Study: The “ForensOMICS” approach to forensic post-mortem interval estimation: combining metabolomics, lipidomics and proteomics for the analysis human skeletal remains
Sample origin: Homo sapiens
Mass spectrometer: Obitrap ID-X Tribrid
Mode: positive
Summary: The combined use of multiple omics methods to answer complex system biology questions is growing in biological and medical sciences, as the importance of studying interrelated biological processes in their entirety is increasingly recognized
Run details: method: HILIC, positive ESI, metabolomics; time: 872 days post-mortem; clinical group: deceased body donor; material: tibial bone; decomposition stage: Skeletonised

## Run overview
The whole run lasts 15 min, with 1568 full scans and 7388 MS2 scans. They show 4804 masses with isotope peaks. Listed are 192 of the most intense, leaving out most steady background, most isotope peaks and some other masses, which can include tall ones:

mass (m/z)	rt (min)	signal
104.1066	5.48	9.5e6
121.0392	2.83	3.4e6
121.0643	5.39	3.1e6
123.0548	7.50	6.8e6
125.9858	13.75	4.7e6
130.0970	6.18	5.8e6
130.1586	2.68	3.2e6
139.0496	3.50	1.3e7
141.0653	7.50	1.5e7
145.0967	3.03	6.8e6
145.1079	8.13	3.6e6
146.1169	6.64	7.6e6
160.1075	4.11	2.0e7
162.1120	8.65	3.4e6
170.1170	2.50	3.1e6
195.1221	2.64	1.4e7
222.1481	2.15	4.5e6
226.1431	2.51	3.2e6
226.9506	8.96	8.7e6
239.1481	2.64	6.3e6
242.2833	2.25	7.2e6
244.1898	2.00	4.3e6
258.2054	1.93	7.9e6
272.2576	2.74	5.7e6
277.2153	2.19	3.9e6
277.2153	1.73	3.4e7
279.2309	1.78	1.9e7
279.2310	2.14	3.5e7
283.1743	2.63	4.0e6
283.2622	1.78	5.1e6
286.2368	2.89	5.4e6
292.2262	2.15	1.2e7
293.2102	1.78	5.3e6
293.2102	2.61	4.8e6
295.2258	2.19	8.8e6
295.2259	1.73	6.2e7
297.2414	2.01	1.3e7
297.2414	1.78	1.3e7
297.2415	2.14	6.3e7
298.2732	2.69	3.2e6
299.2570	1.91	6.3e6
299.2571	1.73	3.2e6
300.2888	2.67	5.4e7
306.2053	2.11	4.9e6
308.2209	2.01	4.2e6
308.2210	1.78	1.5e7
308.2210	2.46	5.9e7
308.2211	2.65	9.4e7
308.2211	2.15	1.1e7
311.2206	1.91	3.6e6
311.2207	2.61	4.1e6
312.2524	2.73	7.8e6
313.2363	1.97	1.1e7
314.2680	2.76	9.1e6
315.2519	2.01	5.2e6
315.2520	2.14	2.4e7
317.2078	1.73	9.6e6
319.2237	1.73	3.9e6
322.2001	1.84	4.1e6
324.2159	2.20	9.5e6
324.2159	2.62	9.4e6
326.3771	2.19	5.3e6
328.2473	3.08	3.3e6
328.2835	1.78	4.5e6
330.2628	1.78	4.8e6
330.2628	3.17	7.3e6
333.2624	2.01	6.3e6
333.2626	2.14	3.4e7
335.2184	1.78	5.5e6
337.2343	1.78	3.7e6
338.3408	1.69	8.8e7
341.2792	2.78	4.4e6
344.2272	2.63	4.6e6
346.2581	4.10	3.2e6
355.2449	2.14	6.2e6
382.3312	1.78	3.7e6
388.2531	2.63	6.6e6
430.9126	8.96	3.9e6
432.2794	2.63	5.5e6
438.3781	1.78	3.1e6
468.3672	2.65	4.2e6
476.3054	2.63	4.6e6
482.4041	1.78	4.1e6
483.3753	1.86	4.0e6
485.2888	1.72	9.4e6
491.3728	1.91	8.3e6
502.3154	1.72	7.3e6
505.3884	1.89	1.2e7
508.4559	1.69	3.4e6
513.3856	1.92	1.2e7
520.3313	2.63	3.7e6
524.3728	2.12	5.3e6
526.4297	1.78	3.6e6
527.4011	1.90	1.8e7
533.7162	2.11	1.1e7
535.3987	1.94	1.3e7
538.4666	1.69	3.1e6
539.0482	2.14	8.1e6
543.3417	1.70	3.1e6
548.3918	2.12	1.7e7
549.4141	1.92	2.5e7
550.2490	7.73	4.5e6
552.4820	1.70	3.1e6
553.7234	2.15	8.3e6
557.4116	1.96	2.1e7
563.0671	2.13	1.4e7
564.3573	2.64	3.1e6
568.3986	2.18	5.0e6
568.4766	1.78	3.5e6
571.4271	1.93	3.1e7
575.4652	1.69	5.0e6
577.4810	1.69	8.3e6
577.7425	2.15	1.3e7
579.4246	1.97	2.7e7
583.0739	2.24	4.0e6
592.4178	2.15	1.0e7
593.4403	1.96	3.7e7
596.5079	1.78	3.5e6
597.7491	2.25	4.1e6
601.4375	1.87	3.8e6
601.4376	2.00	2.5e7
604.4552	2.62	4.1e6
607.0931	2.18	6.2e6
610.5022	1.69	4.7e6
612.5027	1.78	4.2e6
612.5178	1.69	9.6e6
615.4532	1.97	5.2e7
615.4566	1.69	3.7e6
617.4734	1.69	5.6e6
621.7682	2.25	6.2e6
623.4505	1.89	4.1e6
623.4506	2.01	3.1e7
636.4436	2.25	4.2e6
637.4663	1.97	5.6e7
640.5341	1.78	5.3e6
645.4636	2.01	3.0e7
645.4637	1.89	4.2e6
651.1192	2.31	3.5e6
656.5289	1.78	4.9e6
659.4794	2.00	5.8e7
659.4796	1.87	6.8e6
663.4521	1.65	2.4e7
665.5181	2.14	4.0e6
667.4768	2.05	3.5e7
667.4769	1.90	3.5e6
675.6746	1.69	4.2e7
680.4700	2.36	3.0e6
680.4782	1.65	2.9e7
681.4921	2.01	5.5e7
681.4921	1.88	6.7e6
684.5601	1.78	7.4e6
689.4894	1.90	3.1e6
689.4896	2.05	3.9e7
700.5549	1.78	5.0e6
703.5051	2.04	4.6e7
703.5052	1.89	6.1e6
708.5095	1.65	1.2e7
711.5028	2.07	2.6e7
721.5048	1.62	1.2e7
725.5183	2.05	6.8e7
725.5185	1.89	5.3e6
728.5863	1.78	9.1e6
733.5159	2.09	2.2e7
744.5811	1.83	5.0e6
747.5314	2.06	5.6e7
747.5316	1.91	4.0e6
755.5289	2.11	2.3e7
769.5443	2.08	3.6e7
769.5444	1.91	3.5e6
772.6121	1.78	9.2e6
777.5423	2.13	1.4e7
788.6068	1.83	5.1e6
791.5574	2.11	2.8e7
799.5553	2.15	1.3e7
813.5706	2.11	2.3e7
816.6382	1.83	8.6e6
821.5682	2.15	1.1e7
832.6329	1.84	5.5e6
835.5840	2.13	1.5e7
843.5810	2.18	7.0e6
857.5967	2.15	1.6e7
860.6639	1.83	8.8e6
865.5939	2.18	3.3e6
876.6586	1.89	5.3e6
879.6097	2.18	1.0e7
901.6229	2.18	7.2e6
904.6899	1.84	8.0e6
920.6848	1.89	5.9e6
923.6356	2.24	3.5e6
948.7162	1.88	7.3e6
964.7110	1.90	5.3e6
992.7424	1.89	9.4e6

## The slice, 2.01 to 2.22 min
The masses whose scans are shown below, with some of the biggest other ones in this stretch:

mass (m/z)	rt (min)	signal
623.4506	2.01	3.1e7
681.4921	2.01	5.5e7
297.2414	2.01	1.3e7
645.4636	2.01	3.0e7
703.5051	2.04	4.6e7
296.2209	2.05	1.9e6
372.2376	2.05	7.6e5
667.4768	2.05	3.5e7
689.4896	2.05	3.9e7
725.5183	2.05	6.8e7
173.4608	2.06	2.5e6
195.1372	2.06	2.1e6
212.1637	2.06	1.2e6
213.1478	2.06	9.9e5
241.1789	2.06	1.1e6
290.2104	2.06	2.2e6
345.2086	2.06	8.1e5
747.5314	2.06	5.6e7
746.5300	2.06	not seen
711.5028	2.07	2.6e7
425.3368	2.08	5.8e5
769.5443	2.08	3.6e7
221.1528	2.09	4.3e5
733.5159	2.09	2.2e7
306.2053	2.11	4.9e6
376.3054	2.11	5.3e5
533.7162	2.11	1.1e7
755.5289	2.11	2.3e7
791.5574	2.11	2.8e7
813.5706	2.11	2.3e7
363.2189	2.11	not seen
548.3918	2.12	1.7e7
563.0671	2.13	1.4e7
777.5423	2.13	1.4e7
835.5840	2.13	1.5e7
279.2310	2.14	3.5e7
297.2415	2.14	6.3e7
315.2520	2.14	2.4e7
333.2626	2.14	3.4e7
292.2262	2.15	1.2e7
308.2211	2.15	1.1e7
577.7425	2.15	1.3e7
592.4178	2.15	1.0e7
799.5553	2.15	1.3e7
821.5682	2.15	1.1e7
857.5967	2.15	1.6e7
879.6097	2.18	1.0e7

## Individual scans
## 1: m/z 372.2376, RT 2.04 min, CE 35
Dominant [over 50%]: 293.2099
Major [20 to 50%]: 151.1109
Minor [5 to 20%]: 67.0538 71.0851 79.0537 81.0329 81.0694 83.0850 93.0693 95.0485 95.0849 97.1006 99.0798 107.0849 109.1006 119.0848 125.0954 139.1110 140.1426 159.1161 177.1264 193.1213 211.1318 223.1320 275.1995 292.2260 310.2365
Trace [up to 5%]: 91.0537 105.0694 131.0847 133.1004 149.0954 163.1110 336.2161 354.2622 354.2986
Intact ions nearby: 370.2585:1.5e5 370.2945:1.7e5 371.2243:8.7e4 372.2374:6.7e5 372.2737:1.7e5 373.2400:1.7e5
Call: Tentative formulas, best first: C19H34NO6+ 0.64. Under C19H34NO6+: fragment formulas: 336.2161 C19H30NO4+, 310.2365 C18H32NO3+, 293.2099 C18H29O3+, 292.2260 C18H30NO2+, 275.1995 C18H27O2+, 223.1320 C13H19O3+, 211.1318 C12H19O3+, 193.1213 C12H17O2+, 177.1264 C12H17O+, 163.1110 C11H15O+, 159.1161 C12H15+, 151.1109 C10H15O+, 149.0954 C10H13O+, 139.1110 C9H15O+, 133.1004 C10H13+, 131.0847 C10H11+, 125.0954 C8H13O+, 119.0848 C9H11+, 109.1006 C8H13+, 107.0849 C8H11+, 105.0694 C8H9+, 99.0798 C6H11O+, 97.1006 C7H13+, 95.0849 C7H11+, 95.0485 C6H7O+, 93.0693 C7H9+, 91.0537 C7H7+, 83.0850 C6H11+, 81.0694 C6H9+, 81.0329 C5H5O+, 79.0537 C6H7+, 71.0851 C5H11+, 67.0538 C5H7+.

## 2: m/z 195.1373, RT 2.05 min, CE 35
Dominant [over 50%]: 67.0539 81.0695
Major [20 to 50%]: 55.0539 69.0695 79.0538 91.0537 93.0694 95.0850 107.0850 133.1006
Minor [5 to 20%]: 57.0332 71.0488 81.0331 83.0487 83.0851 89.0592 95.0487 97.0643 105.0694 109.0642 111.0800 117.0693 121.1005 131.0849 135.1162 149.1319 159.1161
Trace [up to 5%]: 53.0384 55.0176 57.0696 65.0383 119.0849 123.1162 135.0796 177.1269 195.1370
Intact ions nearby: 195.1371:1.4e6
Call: Ion formula C12H19O2+; adduct and structure open. Confidence 1.00.
Assigned peaks:
- 195.1370 = C12H19O2+ (precursor)
- 177.1269 = C12H17O+ (H2O lost)
- 159.1161 = C12H15+ (2 H2O lost)
- 149.1319 = C11H17+ (CH2O2 lost)
- 135.1162 = C10H15+ (C2H4O2 lost)
- 133.1006 = C10H13+ (C2H6O2 lost)
- 131.0849 = C10H11+
- 123.1162 = C9H15+ (C3H4O2 lost)
- 121.1005 = C9H13+ (C3H6O2 lost)
- 117.0693 = C9H9+
- 111.0800 = C7H11O+ (C5H8O lost)
- 109.0642 = C7H9O+ (C5H10O lost)
- 107.0850 = C8H11+ (C4H8O2 lost)
- 105.0694 = C8H9+ (C4H10O2 lost)
- 97.0643 = C6H9O+ (C6H10O lost)
- 95.0850 = C7H11+
- 95.0487 = C6H7O+
- 93.0694 = C7H9+
- 91.0537 = C7H7+
- 83.0851 = C6H11+
- 83.0487 = C5H7O+
- 81.0695 = C6H9+
- 81.0331 = C5H5O+
- 79.0538 = C6H7+
- 71.0488 = C4H7O+
- 69.0695 = C5H9+
- 67.0539 = C5H7+
- 57.0332 = C3H5O+
- 55.0539 = C4H7+

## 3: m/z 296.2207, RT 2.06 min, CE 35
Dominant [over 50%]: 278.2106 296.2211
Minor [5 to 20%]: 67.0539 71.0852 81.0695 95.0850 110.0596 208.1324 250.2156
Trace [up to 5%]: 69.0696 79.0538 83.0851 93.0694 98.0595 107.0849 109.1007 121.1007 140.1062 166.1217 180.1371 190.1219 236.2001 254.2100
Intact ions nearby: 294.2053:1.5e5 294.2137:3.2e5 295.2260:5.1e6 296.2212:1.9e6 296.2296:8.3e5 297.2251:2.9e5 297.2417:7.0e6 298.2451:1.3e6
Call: Likely formula C17H29NO3 ([M+H]+, ion C17H30NO3+). Confidence 0.93.
Assigned peaks:
- 296.2211 = C17H30NO3+ (precursor)
- 278.2106 = C17H28NO2+ (H2O lost)
- 250.2156 = C16H28NO+ (CH2O2 lost)
- 208.1324 = C12H18NO2+ (C5H12O lost)
- 110.0596 = C6H8NO+
- 98.0595 = C5H8NO+
- 95.0850 = C7H11+
- 93.0694 = C7H9+
- 81.0695 = C6H9+
- 71.0852 = C5H11+
- 67.0539 = C5H7+

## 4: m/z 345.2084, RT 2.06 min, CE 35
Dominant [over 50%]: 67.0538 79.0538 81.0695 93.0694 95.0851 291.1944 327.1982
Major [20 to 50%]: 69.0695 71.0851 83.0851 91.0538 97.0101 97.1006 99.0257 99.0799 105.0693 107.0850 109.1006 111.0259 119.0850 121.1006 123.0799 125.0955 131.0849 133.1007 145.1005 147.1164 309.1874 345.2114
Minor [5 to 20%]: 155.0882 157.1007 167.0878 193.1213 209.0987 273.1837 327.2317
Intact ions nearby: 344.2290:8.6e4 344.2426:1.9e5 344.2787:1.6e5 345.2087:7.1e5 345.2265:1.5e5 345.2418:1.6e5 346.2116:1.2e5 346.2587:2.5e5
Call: Tentative composition C18H33O4S+. Another ion of the same compound would help confirm this. Confidence 0.78.
Assigned peaks:
- 345.2114 = C18H33O4S+ (precursor)
- 327.1982 = C18H31O3S+ (H2O lost)
- 309.1874 = C18H29O2S+ (2 H2O lost)
- 291.1944 = C18H27O3+
- 273.1837 = C18H25O2+
- 193.1213 = C12H17O2+
- 167.0878 = C10H15S+
- 157.1007 = C12H13+
- 155.0882 = C9H15S+
- 147.1164 = C11H15+
- 145.1005 = C11H13+
- 133.1007 = C10H13+
- 131.0849 = C10H11+
- 125.0955 = C8H13O+
- 123.0799 = C8H11O+
- 121.1006 = C9H13+
- 119.0850 = C9H11+
- 111.0259 = C6H7S+
- 109.1006 = C8H13+
- 107.0850 = C8H11+
- 105.0693 = C8H9+
- 99.0799 = C6H11O+
- 99.0257 = C5H7S+
- 97.1006 = C7H13+
- 97.0101 = C5H5S+
- 95.0851 = C7H11+
- 93.0694 = C7H9+
- 91.0538 = C7H7+
- 83.0851 = C6H11+
- 81.0695 = C6H9+
- 79.0538 = C6H7+
- 71.0851 = C5H11+
- 69.0695 = C5H9+
- 67.0538 = C5H7+

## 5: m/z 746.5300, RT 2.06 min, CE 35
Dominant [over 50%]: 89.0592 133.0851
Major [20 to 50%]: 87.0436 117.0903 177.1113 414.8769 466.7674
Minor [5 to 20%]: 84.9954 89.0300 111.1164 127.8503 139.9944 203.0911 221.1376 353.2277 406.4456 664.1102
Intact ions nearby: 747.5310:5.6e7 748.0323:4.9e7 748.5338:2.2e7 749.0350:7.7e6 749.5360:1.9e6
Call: Unknown.

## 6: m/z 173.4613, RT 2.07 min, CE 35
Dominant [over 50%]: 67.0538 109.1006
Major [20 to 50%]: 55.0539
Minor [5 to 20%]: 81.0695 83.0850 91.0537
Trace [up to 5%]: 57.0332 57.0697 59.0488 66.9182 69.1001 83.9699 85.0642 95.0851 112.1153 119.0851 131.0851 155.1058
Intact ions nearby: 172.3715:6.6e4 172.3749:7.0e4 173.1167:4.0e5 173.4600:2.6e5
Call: Unknown. The spectrum may be mixed.

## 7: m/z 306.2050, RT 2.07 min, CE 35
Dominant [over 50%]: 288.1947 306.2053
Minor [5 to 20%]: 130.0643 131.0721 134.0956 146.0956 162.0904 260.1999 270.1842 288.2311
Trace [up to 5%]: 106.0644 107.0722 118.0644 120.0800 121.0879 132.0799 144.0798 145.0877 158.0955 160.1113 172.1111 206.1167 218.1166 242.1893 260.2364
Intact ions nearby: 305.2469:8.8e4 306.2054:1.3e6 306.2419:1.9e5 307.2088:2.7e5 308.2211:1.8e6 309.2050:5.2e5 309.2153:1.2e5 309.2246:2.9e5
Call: Ion formula C18H28NO3+; adduct and structure open. Confidence 1.00.
Assigned peaks:
- 306.2053 = C18H28NO3+ (precursor)
- 288.1947 = C18H26NO2+ (H2O lost)
- 270.1842 = C18H24NO+ (2 H2O lost)
- 260.1999 = C17H26NO+ (CH2O2 lost)
- 172.1111 = C12H14N+
- 162.0904 = C10H12NO+
- 146.0956 = C10H12N+
- 134.0956 = C9H12N+
- 132.0799 = C9H10N+
- 130.0643 = C9H8N+
- 120.0800 = C8H10N+

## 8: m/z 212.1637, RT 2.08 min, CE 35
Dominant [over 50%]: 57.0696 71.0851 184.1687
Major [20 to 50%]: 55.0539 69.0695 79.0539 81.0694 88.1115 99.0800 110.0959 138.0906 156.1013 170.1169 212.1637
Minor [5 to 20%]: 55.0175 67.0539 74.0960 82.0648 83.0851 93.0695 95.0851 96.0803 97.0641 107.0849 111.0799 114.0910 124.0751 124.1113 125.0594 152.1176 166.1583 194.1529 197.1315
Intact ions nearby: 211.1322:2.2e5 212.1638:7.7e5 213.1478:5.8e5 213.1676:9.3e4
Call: Ion formula C12H22NO2+; adduct and structure open. Confidence 1.00.
Assigned peaks:
- 212.1637 = C12H22NO2+ (precursor)
- 194.1529 = C12H20NO+ (H2O lost)
- 184.1687 = C11H22NO+ (CO lost)
- 170.1169 = C9H16NO2+ (C3H6 lost)
- 166.1583 = C11H20N+ (CH2O2 lost)
- 156.1013 = C8H14NO2+ (C4H8 lost)
- 138.0906 = C8H12NO+ (C4H10O lost)
- 125.0594 = C7H9O2+ (C5H13N lost)
- 124.1113 = C8H14N+ (C4H8O2 lost)
- 124.0751 = C7H10NO+ (C5H12O lost)
- 114.0910 = C6H12NO+ (C6H10O lost)
- 111.0799 = C7H11O+
- 110.0959 = C7H12N+
- 107.0849 = C8H11+
- 99.0800 = C6H11O+
- 97.0641 = C6H9O+
- 96.0803 = C6H10N+
- 95.0851 = C7H11+
- 93.0695 = C7H9+
- 88.1115 = C5H14N+
- 83.0851 = C6H11+
- 82.0648 = C5H8N+
- 81.0694 = C6H9+
- 79.0539 = C6H7+
- 74.0960 = C4H12N+
- 71.0851 = C5H11+
- 69.0695 = C5H9+
- 67.0539 = C5H7+
- 57.0696 = C4H9+
- 55.0539 = C4H7+
- 55.0175 = C3H3O+

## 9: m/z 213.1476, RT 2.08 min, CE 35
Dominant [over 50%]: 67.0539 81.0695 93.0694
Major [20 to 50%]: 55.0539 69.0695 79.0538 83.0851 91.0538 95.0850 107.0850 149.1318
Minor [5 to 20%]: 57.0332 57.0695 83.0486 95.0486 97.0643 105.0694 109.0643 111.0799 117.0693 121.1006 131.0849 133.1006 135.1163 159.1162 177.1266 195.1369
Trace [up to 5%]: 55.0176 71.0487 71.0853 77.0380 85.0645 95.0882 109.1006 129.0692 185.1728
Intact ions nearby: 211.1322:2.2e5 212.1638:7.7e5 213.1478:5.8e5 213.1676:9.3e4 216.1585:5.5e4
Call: Ion formula C12H21O3+; adduct and structure open. Confidence 1.00.
Assigned peaks:
- 195.1369 = C12H19O2+ (H2O lost)
- 177.1266 = C12H17O+ (2 H2O lost)
- 159.1162 = C12H15+ (3 H2O lost)
- 149.1318 = C11H17+ (CH2O2 + H2O lost)
- 135.1163 = C10H15+ (C2H6O3 lost)
- 133.1006 = C10H13+
- 131.0849 = C10H11+
- 121.1006 = C9H13+ (C3H8O3 lost)
- 117.0693 = C9H9+
- 111.0799 = C7H11O+
- 109.1006 = C8H13+
- 109.0643 = C7H9O+
- 107.0850 = C8H11+
- 105.0694 = C8H9+
- 97.0643 = C6H9O+
- 95.0850 = C7H11+
- 95.0486 = C6H7O+
- 93.0694 = C7H9+
- 91.0538 = C7H7+
- 85.0645 = C5H9O+
- 83.0851 = C6H11+
- 83.0486 = C5H7O+
- 81.0695 = C6H9+
- 79.0538 = C6H7+
- 71.0853 = C5H11+
- 69.0695 = C5H9+
- 67.0539 = C5H7+
- 57.0695 = C4H9+
- 57.0332 = C3H5O+
- 55.0539 = C4H7+
- 55.0176 = C3H3O+

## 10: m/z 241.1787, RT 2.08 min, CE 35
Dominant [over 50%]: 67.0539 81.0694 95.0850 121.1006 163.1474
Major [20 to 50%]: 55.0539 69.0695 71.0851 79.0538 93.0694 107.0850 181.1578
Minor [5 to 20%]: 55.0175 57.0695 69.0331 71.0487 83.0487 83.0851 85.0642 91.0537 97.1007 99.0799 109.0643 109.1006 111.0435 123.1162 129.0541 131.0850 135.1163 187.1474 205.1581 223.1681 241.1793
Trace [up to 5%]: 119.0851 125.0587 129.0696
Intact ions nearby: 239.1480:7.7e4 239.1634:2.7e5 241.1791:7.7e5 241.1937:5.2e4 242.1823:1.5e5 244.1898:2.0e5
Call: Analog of FA 18:2;O; mass difference -56.0626, -C4H8. Likely C14H24O3, observed as [M+H]+. The formula is firmer than the structure.
Assigned peaks:
- 241.1793 = C14H25O3+ (precursor)
- 223.1681 = C14H23O2+ (H2O lost)
- 205.1581 = C14H21O+ (2 H2O lost)
- 187.1474 = C14H19+ (3 H2O lost)
- 163.1474 = C12H19+ (C2H6O3 lost)
- 135.1163 = C10H15+
- 131.0850 = C10H11+
- 123.1162 = C9H15+
- 121.1006 = C9H13+
- 119.0851 = C9H11+
- 109.1006 = C8H13+
- 107.0850 = C8H11+
- 99.0799 = C6H11O+
- 97.1007 = C7H13+
- 95.0850 = C7H11+
- 93.0694 = C7H9+
- 91.0537 = C7H7+
- 85.0642 = C5H9O+
- 83.0851 = C6H11+
- 83.0487 = C5H7O+
- 81.0694 = C6H9+
- 79.0538 = C6H7+
- 71.0851 = C5H11+
- 71.0487 = C4H7O+
- 69.0695 = C5H9+
- 69.0331 = C4H5O+
- 67.0539 = C5H7+
- 57.0695 = C4H9+
- 55.0539 = C4H7+
- 55.0175 = C3H3O+

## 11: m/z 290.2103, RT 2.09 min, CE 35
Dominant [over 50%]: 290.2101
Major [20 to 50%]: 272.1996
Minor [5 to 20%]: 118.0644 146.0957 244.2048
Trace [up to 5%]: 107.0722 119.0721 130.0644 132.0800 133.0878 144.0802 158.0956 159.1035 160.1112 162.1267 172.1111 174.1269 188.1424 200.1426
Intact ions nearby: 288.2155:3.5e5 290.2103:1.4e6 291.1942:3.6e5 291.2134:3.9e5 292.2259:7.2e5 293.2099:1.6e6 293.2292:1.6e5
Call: Ion formula C18H28NO2+; adduct and structure open. Confidence 1.00.
Assigned peaks:
- 290.2101 = C18H28NO2+ (precursor)
- 272.1996 = C18H26NO+ (H2O lost)
- 244.2048 = C17H26N+ (CH2O2 lost)
- 188.1424 = C13H18N+
- 174.1269 = C12H16N+
- 160.1112 = C11H14N+
- 146.0957 = C10H12N+
- 132.0800 = C9H10N+
- 130.0644 = C9H8N+
- 118.0644 = C8H8N+

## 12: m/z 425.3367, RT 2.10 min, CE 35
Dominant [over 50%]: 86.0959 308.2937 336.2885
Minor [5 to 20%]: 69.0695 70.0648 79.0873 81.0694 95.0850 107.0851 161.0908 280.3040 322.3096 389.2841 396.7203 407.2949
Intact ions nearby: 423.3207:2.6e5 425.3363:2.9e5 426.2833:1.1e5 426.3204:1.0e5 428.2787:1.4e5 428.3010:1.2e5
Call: Tentative formulas, best first: C24H45N2O4+ 0.57. If right, neutral C24H44N2O4, [M+H]+. Under C24H45N2O4+: fragment formulas: 336.2885 C21H38NO2+, 322.3096 C21H40NO+, 308.2937 C20H38NO+, 161.0908 C6H13N2O3+, 107.0851 C8H11+, 95.0850 C7H11+, 86.0959 C5H12N+, 81.0694 C6H9+, 70.0648 C4H8N+, 69.0695 C5H9+.

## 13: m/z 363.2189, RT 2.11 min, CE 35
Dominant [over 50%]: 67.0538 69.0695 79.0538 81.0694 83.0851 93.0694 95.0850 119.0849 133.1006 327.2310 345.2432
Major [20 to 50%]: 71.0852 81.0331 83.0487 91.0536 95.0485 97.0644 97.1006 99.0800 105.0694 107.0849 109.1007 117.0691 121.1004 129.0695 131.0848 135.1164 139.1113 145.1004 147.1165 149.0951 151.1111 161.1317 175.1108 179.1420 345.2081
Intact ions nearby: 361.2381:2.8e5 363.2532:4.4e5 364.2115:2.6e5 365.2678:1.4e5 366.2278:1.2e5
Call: Tentative composition C18H35O5S+. This scan alone may not settle the call. Confidence 0.73.
Candidates for C18H34O5S [M+H]+, with the chance of each:
- CCCCCCCCCCCCOC(=O)CCS(=O)CCC(=O)O (in silico): 11%
- not listed: 89%
Assigned peaks:
- 345.2081 = C18H33O4S+ (H2O lost)
- 179.1420 = C12H19O+
- 175.1108 = C12H15O+
- 161.1317 = C12H17+
- 151.1111 = C10H15O+
- 149.0951 = C10H13O+
- 147.1165 = C11H15+
- 145.1004 = C11H13+
- 139.1113 = C9H15O+
- 135.1164 = C10H15+
- 133.1006 = C10H13+
- 131.0848 = C10H11+
- 129.0695 = C10H9+
- 121.1004 = C9H13+
- 119.0849 = C9H11+
- 117.0691 = C9H9+
- 109.1007 = C8H13+
- 107.0849 = C8H11+
- 105.0694 = C8H9+
- 99.0800 = C6H11O+
- 97.1006 = C7H13+
- 97.0644 = C6H9O+
- 95.0850 = C7H11+
- 95.0485 = C6H7O+
- 93.0694 = C7H9+
- 91.0536 = C7H7+
- 83.0851 = C6H11+
- 83.0487 = C5H7O+
- 81.0694 = C6H9+
- 81.0331 = C5H5O+
- 79.0538 = C6H7+
- 71.0852 = C5H11+
- 69.0695 = C5H9+
- 67.0538 = C5H7+

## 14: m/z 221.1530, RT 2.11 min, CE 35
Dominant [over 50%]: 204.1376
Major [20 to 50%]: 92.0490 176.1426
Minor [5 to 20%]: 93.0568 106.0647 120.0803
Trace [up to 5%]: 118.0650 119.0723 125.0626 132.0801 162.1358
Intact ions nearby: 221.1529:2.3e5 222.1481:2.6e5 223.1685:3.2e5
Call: Ion formula C14H21O2+; adduct and structure open. Another ion of the same compound would help confirm this. Much of the strong signal is not assigned to this ion.

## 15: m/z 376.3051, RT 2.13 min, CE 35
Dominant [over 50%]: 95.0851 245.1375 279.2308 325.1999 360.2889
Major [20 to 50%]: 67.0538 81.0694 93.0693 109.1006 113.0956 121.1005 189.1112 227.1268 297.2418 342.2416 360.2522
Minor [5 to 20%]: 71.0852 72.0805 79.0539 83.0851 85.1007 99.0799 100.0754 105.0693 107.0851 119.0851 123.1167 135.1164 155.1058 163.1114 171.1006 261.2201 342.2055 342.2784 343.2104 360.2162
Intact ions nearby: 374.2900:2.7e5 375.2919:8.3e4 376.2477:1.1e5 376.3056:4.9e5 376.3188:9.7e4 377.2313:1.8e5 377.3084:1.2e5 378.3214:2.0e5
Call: Tentative composition C20H42NO5+. Another ion of the same compound would help confirm this. Confidence 0.55.
Assigned peaks:
- 297.2418 = C18H33O3+
- 279.2308 = C18H31O2+
- 261.2201 = C18H29O+
- 189.1112 = C9H17O4+
- 171.1006 = C9H15O3+
- 163.1114 = C11H15O+
- 155.1058 = C9H15O2+
- 135.1164 = C10H15+
- 123.1167 = C9H15+
- 121.1005 = C9H13+
- 119.0851 = C9H11+
- 113.0956 = C7H13O+
- 109.1006 = C8H13+
- 107.0851 = C8H11+
- 105.0693 = C8H9+
- 100.0754 = C5H10NO+
- 99.0799 = C6H11O+
- 95.0851 = C7H11+
- 93.0693 = C7H9+
- 85.1007 = C6H13+
- 83.0851 = C6H11+
- 81.0694 = C6H9+
- 79.0539 = C6H7+
- 72.0805 = C4H10N+
- 71.0852 = C5H11+
- 67.0538 = C5H7+

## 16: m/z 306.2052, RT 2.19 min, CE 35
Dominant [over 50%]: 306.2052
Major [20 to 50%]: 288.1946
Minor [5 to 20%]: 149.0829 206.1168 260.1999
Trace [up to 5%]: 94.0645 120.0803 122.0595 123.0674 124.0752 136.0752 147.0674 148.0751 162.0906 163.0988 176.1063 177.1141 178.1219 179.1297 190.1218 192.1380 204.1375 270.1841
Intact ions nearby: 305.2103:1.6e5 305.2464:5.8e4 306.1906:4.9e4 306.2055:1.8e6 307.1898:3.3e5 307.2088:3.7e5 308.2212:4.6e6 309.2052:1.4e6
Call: Ion formula C18H28NO3+; adduct and structure open. Confidence 1.00.
Assigned peaks:
- 306.2052 = C18H28NO3+ (precursor)
- 288.1946 = C18H26NO2+ (H2O lost)
- 270.1841 = C18H24NO+ (2 H2O lost)
- 260.1999 = C17H26NO+ (CH2O2 lost)
- 206.1168 = C12H16NO2+
- 204.1375 = C13H18NO+
- 190.1218 = C12H16NO+
- 176.1063 = C11H14NO+
- 162.0906 = C10H12NO+
- 149.0829 = C9H11NO+•
- 148.0751 = C9H10NO+
- 136.0752 = C8H10NO+
- 122.0595 = C7H8NO+

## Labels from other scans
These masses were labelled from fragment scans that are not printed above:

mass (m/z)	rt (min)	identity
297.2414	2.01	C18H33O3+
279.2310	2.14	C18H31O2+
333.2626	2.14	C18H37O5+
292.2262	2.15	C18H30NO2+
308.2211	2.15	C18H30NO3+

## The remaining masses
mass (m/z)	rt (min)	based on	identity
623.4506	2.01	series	likely an ethoxylated polymer, one of a series with steps of C2H4O
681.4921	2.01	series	likely an ethoxylated polymer, one of a series with steps of C2H4O
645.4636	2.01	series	likely an ethoxylated polymer, one of a series with steps of C2H4O
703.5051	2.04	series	likely an ethoxylated polymer, one of a series with steps of C2H4O
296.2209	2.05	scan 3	probably C17H29NO3 [M+H]+
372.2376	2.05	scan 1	not assigned
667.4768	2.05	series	likely an ethoxylated polymer, one of a series with steps of C2H4O
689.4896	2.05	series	likely an ethoxylated polymer, one of a series with steps of C2H4O
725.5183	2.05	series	likely an ethoxylated polymer, one of a series with steps of C2H4O
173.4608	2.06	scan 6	not assigned
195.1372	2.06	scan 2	C12H19O2+
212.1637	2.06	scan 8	C12H22NO2+, in a PEG-type series, so probably a contaminant
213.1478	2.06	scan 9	C12H21O3+
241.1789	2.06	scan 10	probably C14H24O3 [M+H]+
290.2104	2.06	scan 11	C18H28NO2+
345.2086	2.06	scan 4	tentatively C18H33O4S+
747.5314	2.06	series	likely an ethoxylated polymer, one of a series with steps of C2H4O
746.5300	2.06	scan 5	not assigned
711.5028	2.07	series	likely an ethoxylated polymer, one of a series with steps of C2H4O
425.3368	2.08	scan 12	not assigned
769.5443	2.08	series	likely an ethoxylated polymer, one of a series with steps of C2H4O
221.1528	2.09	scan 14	probably C14H21O2+ (the spectrum may be mixed)
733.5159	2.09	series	likely an ethoxylated polymer, one of a series with steps of C2H4O
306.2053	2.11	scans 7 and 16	C18H28NO3+
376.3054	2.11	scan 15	tentatively C20H42NO5+
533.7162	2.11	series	likely an ethoxylated polymer, one of a series with steps of C2H4O
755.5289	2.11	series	likely an ethoxylated polymer, one of a series with steps of C2H4O
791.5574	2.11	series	likely an ethoxylated polymer, one of a series with steps of C2H4O
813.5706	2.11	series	likely an ethoxylated polymer, one of a series with steps of C2H4O
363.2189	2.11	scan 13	tentatively C18H35O5S+ (not in the survey scan, so doubtful)
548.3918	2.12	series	likely an ethoxylated polymer, one of a series with steps of C2H4O
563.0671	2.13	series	likely an ethoxylated polymer, one of a series with steps of C2H4O
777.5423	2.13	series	likely an ethoxylated polymer, one of a series with steps of C2H4O
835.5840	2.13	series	likely an ethoxylated polymer, one of a series with steps of C2H4O
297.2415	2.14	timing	probably [M+H-2H2O]+ of the molecule that gives 333.2626 (C18H36O5)
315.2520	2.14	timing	probably [M+H-H2O]+ of the molecule that gives 333.2626 (C18H36O5)
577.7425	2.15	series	likely an ethoxylated polymer, one of a series with steps of C2H4O
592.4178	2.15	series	likely an ethoxylated polymer, one of a series with steps of C2H4O
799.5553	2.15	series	likely an ethoxylated polymer, one of a series with steps of C2H4O
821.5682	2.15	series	likely an ethoxylated polymer, one of a series with steps of C2H4O
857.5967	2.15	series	likely an ethoxylated polymer, one of a series with steps of C2H4O
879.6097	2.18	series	likely an ethoxylated polymer, one of a series with steps of C2H4O

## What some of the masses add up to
- At 2.14 min, 3 masses probably come from one molecule, C18H36O5: 333.2626 [M+H]+, 315.2520 [M+H-H2O]+ and 297.2415 [M+H-2H2O]+.